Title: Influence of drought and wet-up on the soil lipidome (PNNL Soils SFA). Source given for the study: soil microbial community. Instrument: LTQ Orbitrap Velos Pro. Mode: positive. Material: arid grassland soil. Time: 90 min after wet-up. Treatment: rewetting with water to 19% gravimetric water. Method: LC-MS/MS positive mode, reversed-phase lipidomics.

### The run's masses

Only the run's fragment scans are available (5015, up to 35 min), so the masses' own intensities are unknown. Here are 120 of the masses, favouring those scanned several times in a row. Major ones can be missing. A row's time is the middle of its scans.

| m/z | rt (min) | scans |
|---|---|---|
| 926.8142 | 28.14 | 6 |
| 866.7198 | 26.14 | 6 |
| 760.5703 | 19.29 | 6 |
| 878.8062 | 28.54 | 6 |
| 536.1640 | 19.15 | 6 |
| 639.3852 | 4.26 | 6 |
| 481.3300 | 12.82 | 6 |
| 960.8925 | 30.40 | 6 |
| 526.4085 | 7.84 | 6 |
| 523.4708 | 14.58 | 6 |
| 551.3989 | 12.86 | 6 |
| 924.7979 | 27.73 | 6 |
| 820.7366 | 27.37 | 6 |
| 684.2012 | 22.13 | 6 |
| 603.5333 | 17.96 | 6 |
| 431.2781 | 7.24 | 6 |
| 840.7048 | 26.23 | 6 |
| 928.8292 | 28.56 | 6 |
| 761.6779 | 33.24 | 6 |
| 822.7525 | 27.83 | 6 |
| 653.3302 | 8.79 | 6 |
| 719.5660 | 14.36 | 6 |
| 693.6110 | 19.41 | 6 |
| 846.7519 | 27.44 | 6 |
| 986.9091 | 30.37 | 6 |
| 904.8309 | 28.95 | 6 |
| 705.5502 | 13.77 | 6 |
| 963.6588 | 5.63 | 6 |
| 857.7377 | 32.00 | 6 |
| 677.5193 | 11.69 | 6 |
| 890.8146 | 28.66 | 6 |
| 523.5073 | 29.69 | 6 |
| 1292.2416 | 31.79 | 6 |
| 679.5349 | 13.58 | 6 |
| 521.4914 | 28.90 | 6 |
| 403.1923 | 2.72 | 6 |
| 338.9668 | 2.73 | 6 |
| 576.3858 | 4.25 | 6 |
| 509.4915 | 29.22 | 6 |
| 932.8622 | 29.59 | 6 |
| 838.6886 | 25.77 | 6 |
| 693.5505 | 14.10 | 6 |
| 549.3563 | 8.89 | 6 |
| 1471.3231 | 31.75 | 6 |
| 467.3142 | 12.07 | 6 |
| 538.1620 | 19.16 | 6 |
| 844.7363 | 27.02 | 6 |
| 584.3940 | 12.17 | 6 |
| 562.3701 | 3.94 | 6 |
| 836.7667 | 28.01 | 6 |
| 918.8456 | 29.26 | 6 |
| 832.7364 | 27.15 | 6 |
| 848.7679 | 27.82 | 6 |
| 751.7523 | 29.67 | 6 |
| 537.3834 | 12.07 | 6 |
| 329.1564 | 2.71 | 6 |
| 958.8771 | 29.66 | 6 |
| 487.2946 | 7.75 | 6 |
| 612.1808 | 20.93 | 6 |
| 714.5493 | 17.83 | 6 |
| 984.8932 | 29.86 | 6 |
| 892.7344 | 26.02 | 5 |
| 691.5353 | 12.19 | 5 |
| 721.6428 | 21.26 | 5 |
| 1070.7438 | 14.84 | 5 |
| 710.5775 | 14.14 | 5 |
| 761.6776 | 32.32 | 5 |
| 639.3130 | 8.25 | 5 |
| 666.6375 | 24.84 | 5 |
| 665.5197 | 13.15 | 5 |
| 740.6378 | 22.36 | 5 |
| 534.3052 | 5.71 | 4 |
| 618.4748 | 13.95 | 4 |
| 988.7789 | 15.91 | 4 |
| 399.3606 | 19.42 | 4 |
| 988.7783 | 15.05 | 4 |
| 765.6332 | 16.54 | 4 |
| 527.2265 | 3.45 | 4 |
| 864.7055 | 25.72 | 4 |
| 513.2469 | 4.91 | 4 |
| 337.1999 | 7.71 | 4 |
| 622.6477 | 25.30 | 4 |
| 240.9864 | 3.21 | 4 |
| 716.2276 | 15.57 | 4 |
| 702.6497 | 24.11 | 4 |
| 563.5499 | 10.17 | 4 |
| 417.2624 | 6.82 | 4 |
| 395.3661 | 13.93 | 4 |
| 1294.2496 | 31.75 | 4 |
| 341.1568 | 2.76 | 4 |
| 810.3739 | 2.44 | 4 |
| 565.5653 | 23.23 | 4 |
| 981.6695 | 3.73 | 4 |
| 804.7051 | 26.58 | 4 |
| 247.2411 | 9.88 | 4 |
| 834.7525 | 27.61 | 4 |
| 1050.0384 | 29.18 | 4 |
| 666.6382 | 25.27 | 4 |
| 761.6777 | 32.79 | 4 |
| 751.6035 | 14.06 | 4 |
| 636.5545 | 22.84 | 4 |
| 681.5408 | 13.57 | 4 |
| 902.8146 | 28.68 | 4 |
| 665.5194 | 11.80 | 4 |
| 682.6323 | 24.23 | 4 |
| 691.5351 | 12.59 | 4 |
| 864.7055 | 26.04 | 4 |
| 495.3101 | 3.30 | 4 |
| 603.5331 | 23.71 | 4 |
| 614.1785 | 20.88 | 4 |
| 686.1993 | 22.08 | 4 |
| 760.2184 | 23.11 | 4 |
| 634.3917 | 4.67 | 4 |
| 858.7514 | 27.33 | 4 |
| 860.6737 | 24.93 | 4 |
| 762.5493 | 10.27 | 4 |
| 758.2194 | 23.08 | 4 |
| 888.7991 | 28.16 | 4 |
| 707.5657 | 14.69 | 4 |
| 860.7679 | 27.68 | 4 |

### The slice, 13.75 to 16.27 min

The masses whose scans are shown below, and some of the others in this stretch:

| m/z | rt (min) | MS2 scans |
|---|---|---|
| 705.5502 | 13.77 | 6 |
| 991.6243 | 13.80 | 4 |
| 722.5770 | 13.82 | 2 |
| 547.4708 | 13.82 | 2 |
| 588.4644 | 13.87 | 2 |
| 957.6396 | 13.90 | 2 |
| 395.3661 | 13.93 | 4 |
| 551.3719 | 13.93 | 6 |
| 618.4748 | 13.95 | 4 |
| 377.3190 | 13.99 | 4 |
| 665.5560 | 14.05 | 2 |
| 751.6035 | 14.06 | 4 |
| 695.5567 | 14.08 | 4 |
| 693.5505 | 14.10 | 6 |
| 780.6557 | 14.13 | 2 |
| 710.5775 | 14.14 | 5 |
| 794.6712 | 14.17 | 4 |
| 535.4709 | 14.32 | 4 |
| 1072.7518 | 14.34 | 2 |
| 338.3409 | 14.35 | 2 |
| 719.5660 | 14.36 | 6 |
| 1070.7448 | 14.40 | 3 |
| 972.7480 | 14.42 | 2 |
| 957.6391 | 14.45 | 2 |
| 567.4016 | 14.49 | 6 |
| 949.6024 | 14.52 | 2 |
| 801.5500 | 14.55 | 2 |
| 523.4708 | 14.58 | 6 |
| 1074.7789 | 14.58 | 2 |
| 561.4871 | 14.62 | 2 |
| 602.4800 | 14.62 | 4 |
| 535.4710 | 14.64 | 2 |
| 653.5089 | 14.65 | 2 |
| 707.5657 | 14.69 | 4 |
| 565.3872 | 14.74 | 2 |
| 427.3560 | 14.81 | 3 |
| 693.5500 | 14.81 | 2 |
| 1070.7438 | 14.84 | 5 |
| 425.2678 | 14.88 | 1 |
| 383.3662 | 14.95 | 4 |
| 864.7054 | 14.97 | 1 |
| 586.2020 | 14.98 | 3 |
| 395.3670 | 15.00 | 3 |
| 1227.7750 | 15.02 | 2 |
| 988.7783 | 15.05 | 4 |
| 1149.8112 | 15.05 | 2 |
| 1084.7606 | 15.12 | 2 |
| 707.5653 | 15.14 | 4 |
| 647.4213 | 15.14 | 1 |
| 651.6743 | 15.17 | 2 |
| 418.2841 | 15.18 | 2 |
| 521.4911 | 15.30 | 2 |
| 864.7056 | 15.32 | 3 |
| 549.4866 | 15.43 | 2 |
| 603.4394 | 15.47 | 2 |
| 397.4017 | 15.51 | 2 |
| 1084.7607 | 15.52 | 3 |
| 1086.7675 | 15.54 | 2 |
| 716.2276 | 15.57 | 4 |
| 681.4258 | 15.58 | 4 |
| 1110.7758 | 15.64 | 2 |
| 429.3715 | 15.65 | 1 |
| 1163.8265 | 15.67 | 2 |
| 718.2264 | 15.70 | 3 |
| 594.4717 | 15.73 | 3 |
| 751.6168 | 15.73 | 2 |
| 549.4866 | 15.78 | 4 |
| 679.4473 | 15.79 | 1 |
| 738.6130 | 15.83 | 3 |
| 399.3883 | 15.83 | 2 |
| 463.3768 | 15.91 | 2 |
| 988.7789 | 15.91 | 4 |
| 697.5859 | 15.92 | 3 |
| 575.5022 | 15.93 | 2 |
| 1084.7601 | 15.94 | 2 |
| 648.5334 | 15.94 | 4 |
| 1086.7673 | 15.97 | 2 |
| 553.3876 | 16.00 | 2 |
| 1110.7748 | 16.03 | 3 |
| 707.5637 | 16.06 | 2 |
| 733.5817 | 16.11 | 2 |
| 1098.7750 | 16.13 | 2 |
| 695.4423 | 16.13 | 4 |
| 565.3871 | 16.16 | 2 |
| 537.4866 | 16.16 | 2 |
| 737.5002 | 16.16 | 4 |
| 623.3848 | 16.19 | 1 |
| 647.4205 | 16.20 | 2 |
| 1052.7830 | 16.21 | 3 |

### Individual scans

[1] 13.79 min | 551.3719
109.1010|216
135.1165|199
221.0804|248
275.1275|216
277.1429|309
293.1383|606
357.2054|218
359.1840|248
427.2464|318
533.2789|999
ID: Ion formula probably C35H51O5+. Estimated probability 0.72. Class: Prenol lipids.
Peak assignments:
- 109.1010 = C8H13+
- 135.1165 = C10H15+
- 221.0804 = C12H13O4+
- 275.1275 = C16H19O4+
- 277.1429 = C16H21O4+
- 293.1383 = C16H21O5+
- 357.2054 = C22H29O4+
- 359.1840 = C21H27O5+
- 427.2464 = C26H35O5+
Chance of each structure for C35H50O5 [M+H]+:
- 6% CC(C)=CCCC1(C)C(CC=C(C)C)CC2(CC=C(C)C)C(=O)C1(C(=O)C(C)C)C(=O)C1=C2OC(C)(C)C2OC12 (in silico)
- 4% CC(C)=CCCC(C)=CCC12CC3C(C4OC4(C)C)C(CC=C(C)C)(C1=O)C(=O)C(C(=O)C(C)C)(C2=O)C3(C)C
- 90% something else

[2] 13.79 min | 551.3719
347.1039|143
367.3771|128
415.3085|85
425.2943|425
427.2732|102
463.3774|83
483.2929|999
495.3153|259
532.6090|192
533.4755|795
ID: Ion formula probably C35H51O5+. A better scan would help confirm this. Some main peaks are unassigned, so the spectrum may be mixed.

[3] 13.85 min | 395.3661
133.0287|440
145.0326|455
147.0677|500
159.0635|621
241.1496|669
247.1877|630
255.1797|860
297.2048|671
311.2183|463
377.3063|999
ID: Ion formula probably C29H47+. A better scan would help confirm this. Some main peaks are unassigned, so the spectrum may be mixed.

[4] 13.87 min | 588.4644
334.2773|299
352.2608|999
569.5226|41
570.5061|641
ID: The ion is C33H66NO5S+. A better scan would help confirm this.

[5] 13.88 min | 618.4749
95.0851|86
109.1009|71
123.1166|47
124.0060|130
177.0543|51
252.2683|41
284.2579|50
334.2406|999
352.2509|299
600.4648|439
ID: Tentatively CCCCCCCCCCCC=CCCCCCCC(O)C(=O)NC(CS(=O)(=O)O)C(O)CCCCCCCCCC or a related isomer (C34H67NO6S, [M+H]+). Estimated probability 0.52. Class: Fatty Acyls.
Peak assignments:
- 95.0851 = C7H11+
- 109.1009 = C8H13+
- 123.1166 = C9H15+
- 124.0060 = C2H6NO3S+
- 177.0543 = C10H9O3+
- 252.2683 = C17H34N+
- 284.2579 = C17H34NO2+
- 334.2406 = C17H36NO3S+
- 352.2509 = C17H38NO4S+
- 600.4648 = C34H66NO5S+ loss of H2O

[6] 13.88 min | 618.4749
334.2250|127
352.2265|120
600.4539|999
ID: Ion formula probably C34H68NO6S+. A better scan would help confirm this. Some main peaks are unassigned, so the spectrum may be mixed.

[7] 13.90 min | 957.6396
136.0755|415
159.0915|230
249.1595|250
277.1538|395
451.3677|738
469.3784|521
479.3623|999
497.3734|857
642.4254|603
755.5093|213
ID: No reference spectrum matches. Formula: undetermined. Low-mass fragments fit 159.0915 C10H11N2+, 136.0755 C8H10NO+. Possible markers: 159.0915 (tryptophan immonium), 136.0755 (tyrosine immonium).

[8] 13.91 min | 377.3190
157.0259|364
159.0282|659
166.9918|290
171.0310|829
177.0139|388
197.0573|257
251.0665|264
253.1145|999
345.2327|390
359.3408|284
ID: The ion is C28H41+. A better scan would help confirm this. Some main peaks are unassigned, so the spectrum may be mixed.

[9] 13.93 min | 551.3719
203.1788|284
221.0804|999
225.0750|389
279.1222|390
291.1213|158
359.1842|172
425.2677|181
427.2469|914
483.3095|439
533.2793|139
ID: Ion formula probably C35H51O5+. Estimated probability 0.72. Class: Prenol lipids.
Peak assignments:
- 203.1788 = C15H23+
- 221.0804 = C12H13O4+
- 225.0750 = C11H13O5+
- 279.1222 = C15H19O5+
- 291.1213 = C16H19O5+
- 359.1842 = C21H27O5+
- 425.2677 = C27H37O4+
- 427.2469 = C26H35O5+
- 483.3095 = C30H43O5+ loss of C5H8
Chance of each structure for C35H50O5 [M+H]+:
- 6% CC(C)=CCCC1(C)C(CC=C(C)C)CC2(CC=C(C)C)C(=O)C1(C(=O)C(C)C)C(=O)C1=C2OC(C)(C)C2OC12 (in silico)
- 4% CC(C)=CCCC(C)=CCC12CC3C(C4OC4(C)C)C(CC=C(C)C)(C1=O)C(=O)C(C(=O)C(C)C)(C2=O)C3(C)C
- 90% something else

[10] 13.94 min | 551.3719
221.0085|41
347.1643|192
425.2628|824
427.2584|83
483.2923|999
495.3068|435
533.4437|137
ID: Ion formula probably C35H51O5+. A better scan would help confirm this. Some main peaks are unassigned, so the spectrum may be mixed.

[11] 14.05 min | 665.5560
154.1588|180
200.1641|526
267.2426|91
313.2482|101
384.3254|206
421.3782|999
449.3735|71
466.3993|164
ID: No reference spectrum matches. Candidate ion formulas, none certain: C38H73N4O5+, score 0.10. Low-mass fragments fit 154.1588 C10H20N+.

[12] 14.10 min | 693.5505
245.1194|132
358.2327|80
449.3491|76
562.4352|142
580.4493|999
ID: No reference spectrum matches. Candidate ion formulas, none certain: C37H78N2O7P+, score 0.42.

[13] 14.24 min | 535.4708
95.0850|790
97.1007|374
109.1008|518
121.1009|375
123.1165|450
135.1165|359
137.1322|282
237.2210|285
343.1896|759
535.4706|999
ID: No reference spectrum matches. Formula: undetermined. Low-mass fragments fit 137.1322 C10H17+, 135.1165 C10H15+, 123.1165 C9H15+, 121.1009 C9H13+, 109.1008 C8H13+, 97.1007 C7H13+, 95.0850 C7H11+.

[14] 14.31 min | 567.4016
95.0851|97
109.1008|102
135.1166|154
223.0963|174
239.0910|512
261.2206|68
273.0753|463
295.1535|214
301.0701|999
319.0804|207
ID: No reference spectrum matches. Candidate ion formulas, none certain: C29H60O8P+, score 0.13. Low-mass fragments fit 135.1166 C10H15+, 109.1008 C8H13+, 95.0851 C7H11+.

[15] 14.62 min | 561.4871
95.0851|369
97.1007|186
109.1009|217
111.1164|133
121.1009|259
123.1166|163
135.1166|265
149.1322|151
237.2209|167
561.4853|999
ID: Ion formula probably C36H65O4+.
Peak assignments:
- 95.0851 = C7H11+
- 97.1007 = C7H13+
- 109.1009 = C8H13+
- 111.1164 = C8H15+
- 121.1009 = C9H13+
- 123.1166 = C9H15+
- 135.1166 = C10H15+
- 149.1322 = C11H17+
- 237.2209 = C16H29O+
- 561.4853 = C36H65O4+ (precursor)

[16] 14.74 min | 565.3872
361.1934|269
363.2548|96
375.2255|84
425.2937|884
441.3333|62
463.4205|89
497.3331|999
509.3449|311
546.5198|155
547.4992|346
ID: Ion formula probably C36H53O5+. A better scan would help confirm this. Some main peaks are unassigned, so the spectrum may be mixed.

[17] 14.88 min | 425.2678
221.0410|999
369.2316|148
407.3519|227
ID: Ion formula probably C27H37O4+. A better scan would help confirm this. Some main peaks are unassigned, so the spectrum may be mixed.

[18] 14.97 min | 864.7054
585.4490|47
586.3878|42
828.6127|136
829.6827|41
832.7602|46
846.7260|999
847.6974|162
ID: Ion formula probably C55H94NO6+.

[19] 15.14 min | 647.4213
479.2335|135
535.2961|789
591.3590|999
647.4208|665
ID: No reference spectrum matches. Candidate ion formulas, none certain: C30H63O14+, score 0.28. Neutral losses: C4H8 to 591.3590.

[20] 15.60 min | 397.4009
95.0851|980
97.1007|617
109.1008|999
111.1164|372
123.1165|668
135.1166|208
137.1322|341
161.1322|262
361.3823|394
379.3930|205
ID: Ion C26H53O2+, likely [M+H]+ of C26H52O2; structure open. Estimated probability 0.78. Class: Fatty Acyls.
Peak assignments:
- 95.0851 = C7H11+
- 97.1007 = C7H13+
- 109.1008 = C8H13+
- 111.1164 = C8H15+
- 123.1165 = C9H15+
- 135.1166 = C10H15+
- 137.1322 = C10H17+
- 361.3823 = C26H49+ loss of 2 H2O
- 379.3930 = C26H51O+ loss of H2O

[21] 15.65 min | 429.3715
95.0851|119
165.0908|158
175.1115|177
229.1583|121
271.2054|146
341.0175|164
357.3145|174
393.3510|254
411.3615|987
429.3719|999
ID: Ion C29H49O2+, likely [M+H]+ of C29H48O2; structure open. Estimated probability 0.78.
Peak assignments:
- 95.0851 = C7H11+
- 165.0908 = C10H13O2+
- 175.1115 = C12H15O+
- 229.1583 = C16H21O+
- 271.2054 = C19H27O+
- 357.3145 = C25H41O+ loss of C4H8O
- 393.3510 = C29H45+ loss of 2 H2O
- 411.3615 = C29H47O+ loss of H2O
- 429.3719 = C29H49O2+ (precursor)
Chance of each structure for C29H48O2 [M+H]+:
- 12% CCC(CCC(C)C1CCC2C3C(=O)C=C4CC(O)CCC4(C)C3CCC12C)C(C)C
- 8% CCC(CCC(C)C1CCC2C3C(C=O)=C4CC(O)CCC4(C)C3CCC12C)C(C)C
- 4% Stigmastane-3,6-dione, CCC(CCC(C)C1CCC2C3CC(=O)C4CC(=O)CCC4(C)C3CCC12C)C(C)C
- 76% something else

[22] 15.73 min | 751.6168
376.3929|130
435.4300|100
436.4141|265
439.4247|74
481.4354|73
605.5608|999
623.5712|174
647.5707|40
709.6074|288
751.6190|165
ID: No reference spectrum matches. Candidate ion formulas, none certain: C44H83N2O7+, score 0.36. Neutral losses: C2H2O to 709.6074, C6H10O4 to 605.5608.

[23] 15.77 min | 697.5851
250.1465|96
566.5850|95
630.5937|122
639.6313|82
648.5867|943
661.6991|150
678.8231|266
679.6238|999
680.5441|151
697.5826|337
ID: Likely inorganic or metal-containing ion. Estimated probability 0.65.

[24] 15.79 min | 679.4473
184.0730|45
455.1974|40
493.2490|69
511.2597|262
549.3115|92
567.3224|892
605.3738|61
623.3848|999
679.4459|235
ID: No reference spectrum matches. Candidate ion formulas, none certain: C42H64O5P+, score 0.23; C32H63N4O11+, score 0.10. Neutral losses: C4H8 to 623.3848.

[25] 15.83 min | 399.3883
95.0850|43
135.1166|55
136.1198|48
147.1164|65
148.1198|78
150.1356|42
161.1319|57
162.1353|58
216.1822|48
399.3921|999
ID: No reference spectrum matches. Formula: undetermined. Low-mass fragments fit 161.1319 C12H17+, 147.1164 C11H15+, 135.1166 C10H15+, 95.0850 C7H11+.

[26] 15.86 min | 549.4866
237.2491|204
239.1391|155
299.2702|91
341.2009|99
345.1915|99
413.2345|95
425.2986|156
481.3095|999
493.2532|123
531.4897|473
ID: The ion is C35H65O4+. A better scan would help confirm this. Some main peaks are unassigned, so the spectrum may be mixed.

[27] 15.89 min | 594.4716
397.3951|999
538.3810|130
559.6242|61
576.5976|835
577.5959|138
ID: Ion formula probably C35H64NO6+. A better scan would help confirm this.

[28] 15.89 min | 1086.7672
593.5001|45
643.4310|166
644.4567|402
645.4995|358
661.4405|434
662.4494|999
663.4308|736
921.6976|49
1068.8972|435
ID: Ion formula probably C70H104NO8+. Another ion of the same compound would help confirm this.

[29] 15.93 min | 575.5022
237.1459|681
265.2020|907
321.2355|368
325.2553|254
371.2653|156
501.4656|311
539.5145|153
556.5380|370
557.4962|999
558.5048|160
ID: Ion formula probably C37H67O4+.

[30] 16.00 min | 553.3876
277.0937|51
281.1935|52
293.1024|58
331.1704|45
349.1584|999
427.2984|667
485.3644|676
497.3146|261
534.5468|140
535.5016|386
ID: Ion formula probably C35H53O5+. A better scan would help confirm this. Some main peaks are unassigned, so the spectrum may be mixed.

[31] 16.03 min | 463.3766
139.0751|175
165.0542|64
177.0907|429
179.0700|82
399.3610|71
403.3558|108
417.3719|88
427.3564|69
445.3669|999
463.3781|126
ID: Ion C29H51O4+, likely [M+H]+ of C29H50O4; structure open. Estimated probability 0.86.
Peak assignments:
- 139.0751 = C8H11O2+
- 165.0542 = C9H9O3+
- 177.0907 = C11H13O2+
- 179.0700 = C10H11O3+
- 399.3610 = C28H47O+ loss of CH2O2 + H2O
- 403.3558 = C27H47O2+ loss of C2H4O2
- 417.3719 = C28H49O2+ loss of CH2O2
- 427.3564 = C29H47O2+ loss of 2 H2O
- 445.3669 = C29H49O3+ loss of H2O
- 463.3781 = C29H51O4+ (precursor)
Chance of each structure for C29H50O4 [M+H]+:
- 12% CC1=C(C)C(=O)C2(CCC(C)(O)CCCC(C)CCCC(C)CCCC(C)C)OC2(C)C1=O
- 11% Alpha-Tocospiro A, CC(=O)C1(O)C(C)=C(C)C(=O)C12CCC(C)(CCCC(C)CCCC(C)CCCC(C)C)O2
- 11% CC1=C(CCC(C)(O)CCCC(C)CCCC(C)CCCC(C)C)C(=O)C2(C)OC2(C)C1=O
- 5% CC(=O)C12OC(C)(CCCC(C)CCCC(C)CCCC(C)C)CCC1(O)C(=O)C(C)=C2C
- 3% CC1=C2CCC(C)(CCCC(C)CCCC(C)CCCC(C)C)OC23OC3(C)C(C)(O)C1=O
- 58% something else

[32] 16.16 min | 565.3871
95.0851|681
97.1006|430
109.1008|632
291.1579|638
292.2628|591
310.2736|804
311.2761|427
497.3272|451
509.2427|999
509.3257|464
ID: Ion C36H53O5+, likely [M+H]+ of C36H52O5; structure open. Estimated probability 0.78.
Peak assignments:
- 95.0851 = C7H11+
- 97.1006 = C7H13+
- 109.1008 = C8H13+
- 291.1579 = C17H23O4+
- 509.3257 = C32H45O5+ loss of C4H8

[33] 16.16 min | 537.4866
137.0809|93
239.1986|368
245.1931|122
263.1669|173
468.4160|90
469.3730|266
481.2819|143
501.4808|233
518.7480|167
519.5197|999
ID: Ion formula probably C34H65O4+. A better scan would help confirm this.

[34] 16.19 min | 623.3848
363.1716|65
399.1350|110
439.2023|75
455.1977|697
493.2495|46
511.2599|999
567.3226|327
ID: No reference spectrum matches. Candidate ion formulas, none certain: C38H56O5P+, score 0.19. Neutral losses: C4H8 to 567.3226.

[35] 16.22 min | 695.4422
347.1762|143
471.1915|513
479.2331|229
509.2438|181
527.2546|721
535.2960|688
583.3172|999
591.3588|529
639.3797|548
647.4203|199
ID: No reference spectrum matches. Candidate ion formulas, none certain: C42H64O6P+, score 0.17. Neutral losses: C4H8 to 639.3797.

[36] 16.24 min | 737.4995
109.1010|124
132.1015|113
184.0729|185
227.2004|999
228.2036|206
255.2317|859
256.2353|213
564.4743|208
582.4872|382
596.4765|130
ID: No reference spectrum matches. Formula: undetermined. Low-mass fragments fit 132.1015 C6H14NO2+, 109.1010 C8H13+.

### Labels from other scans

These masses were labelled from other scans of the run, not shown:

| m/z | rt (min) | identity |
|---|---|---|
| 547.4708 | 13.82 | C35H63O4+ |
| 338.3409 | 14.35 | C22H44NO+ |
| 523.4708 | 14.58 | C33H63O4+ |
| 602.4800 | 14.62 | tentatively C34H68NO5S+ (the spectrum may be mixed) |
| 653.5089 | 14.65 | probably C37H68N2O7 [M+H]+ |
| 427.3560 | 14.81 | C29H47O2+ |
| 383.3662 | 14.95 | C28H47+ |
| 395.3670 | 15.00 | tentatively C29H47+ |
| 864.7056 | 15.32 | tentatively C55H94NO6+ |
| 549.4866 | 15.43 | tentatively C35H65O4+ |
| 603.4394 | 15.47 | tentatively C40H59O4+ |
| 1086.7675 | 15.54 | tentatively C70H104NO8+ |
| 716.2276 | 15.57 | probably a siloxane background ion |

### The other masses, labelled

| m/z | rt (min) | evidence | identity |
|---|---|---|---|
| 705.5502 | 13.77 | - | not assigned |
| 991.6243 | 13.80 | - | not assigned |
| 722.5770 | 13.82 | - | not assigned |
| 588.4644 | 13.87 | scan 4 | probably C33H66NO5S+ |
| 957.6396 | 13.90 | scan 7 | not assigned |
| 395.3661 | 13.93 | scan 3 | tentatively C29H47+ (the spectrum may be mixed) |
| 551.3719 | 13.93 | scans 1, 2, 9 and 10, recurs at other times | tentatively C35H51O5+ (perhaps background, or a peak's tail) |
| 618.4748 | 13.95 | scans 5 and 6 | tentatively CCCCCCCCCCCC=CCCCCCCC(O)C(=O)NC(CS(=O)(=O)O)C(O)CCCCCCCCCC or an isomer, C34H67NO6S [M+H]+ |
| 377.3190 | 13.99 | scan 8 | probably C28H41+ (the spectrum may be mixed) |
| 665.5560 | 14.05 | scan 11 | not assigned |
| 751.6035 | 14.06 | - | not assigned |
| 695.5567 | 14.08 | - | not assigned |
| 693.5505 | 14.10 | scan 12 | not assigned |
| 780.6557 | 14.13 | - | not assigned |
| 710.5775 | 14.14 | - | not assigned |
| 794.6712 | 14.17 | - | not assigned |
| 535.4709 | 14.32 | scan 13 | not assigned |
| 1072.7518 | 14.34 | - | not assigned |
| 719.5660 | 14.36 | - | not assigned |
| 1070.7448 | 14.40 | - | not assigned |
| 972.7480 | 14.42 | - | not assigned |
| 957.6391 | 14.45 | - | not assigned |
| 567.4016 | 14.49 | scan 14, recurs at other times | not assigned (perhaps background, or a peak's tail) |
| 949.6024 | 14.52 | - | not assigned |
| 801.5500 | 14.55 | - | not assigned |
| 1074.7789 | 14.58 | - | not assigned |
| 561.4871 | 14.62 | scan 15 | tentatively C36H65O4+ |
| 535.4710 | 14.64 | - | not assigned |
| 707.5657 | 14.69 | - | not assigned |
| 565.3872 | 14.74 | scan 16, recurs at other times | tentatively C36H53O5+ (the spectrum may be mixed) (perhaps background, or a peak's tail) |
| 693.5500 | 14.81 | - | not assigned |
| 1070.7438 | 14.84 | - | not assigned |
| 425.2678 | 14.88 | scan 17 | tentatively C27H37O4+ (the spectrum may be mixed) |
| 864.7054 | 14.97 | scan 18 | tentatively C55H94NO6+ |
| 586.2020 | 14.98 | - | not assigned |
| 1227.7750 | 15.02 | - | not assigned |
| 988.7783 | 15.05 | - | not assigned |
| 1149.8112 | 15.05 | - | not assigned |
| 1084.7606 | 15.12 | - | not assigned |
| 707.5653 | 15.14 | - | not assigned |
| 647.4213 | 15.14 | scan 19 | not assigned |
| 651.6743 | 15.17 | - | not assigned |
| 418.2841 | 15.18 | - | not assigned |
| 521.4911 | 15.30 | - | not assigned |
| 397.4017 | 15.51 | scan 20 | probably C26H52O2 [M+H]+ |
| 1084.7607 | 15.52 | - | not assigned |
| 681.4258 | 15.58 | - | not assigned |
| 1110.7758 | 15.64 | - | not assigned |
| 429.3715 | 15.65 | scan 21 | probably C29H48O2 [M+H]+ |
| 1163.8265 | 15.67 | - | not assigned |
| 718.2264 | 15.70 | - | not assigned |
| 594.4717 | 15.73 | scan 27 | tentatively C35H64NO6+ |
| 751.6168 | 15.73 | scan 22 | not assigned |
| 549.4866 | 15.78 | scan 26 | probably C35H65O4+ (the spectrum may be mixed) |
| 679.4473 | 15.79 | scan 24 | not assigned |
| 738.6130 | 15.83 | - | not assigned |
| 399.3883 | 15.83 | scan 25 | not assigned |
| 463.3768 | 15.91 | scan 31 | probably C29H50O4 [M+H]+ |
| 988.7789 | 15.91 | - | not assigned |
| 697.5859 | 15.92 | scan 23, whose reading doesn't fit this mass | not assigned |
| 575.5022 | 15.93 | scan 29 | tentatively C37H67O4+ |
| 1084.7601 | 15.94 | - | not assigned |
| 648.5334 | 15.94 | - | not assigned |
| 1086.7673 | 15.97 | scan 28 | tentatively C70H104NO8+ |
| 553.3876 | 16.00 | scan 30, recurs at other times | tentatively C35H53O5+ (the spectrum may be mixed) (perhaps background, or a peak's tail) |
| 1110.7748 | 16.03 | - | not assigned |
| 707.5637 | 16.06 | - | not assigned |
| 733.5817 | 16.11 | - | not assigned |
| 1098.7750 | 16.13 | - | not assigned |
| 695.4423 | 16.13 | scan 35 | not assigned |
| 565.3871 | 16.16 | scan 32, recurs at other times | probably C36H52O5 [M+H]+ (perhaps background, or a peak's tail) |
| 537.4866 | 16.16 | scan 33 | tentatively C34H65O4+ |
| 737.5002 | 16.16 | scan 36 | not assigned |
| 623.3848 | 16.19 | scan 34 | not assigned |
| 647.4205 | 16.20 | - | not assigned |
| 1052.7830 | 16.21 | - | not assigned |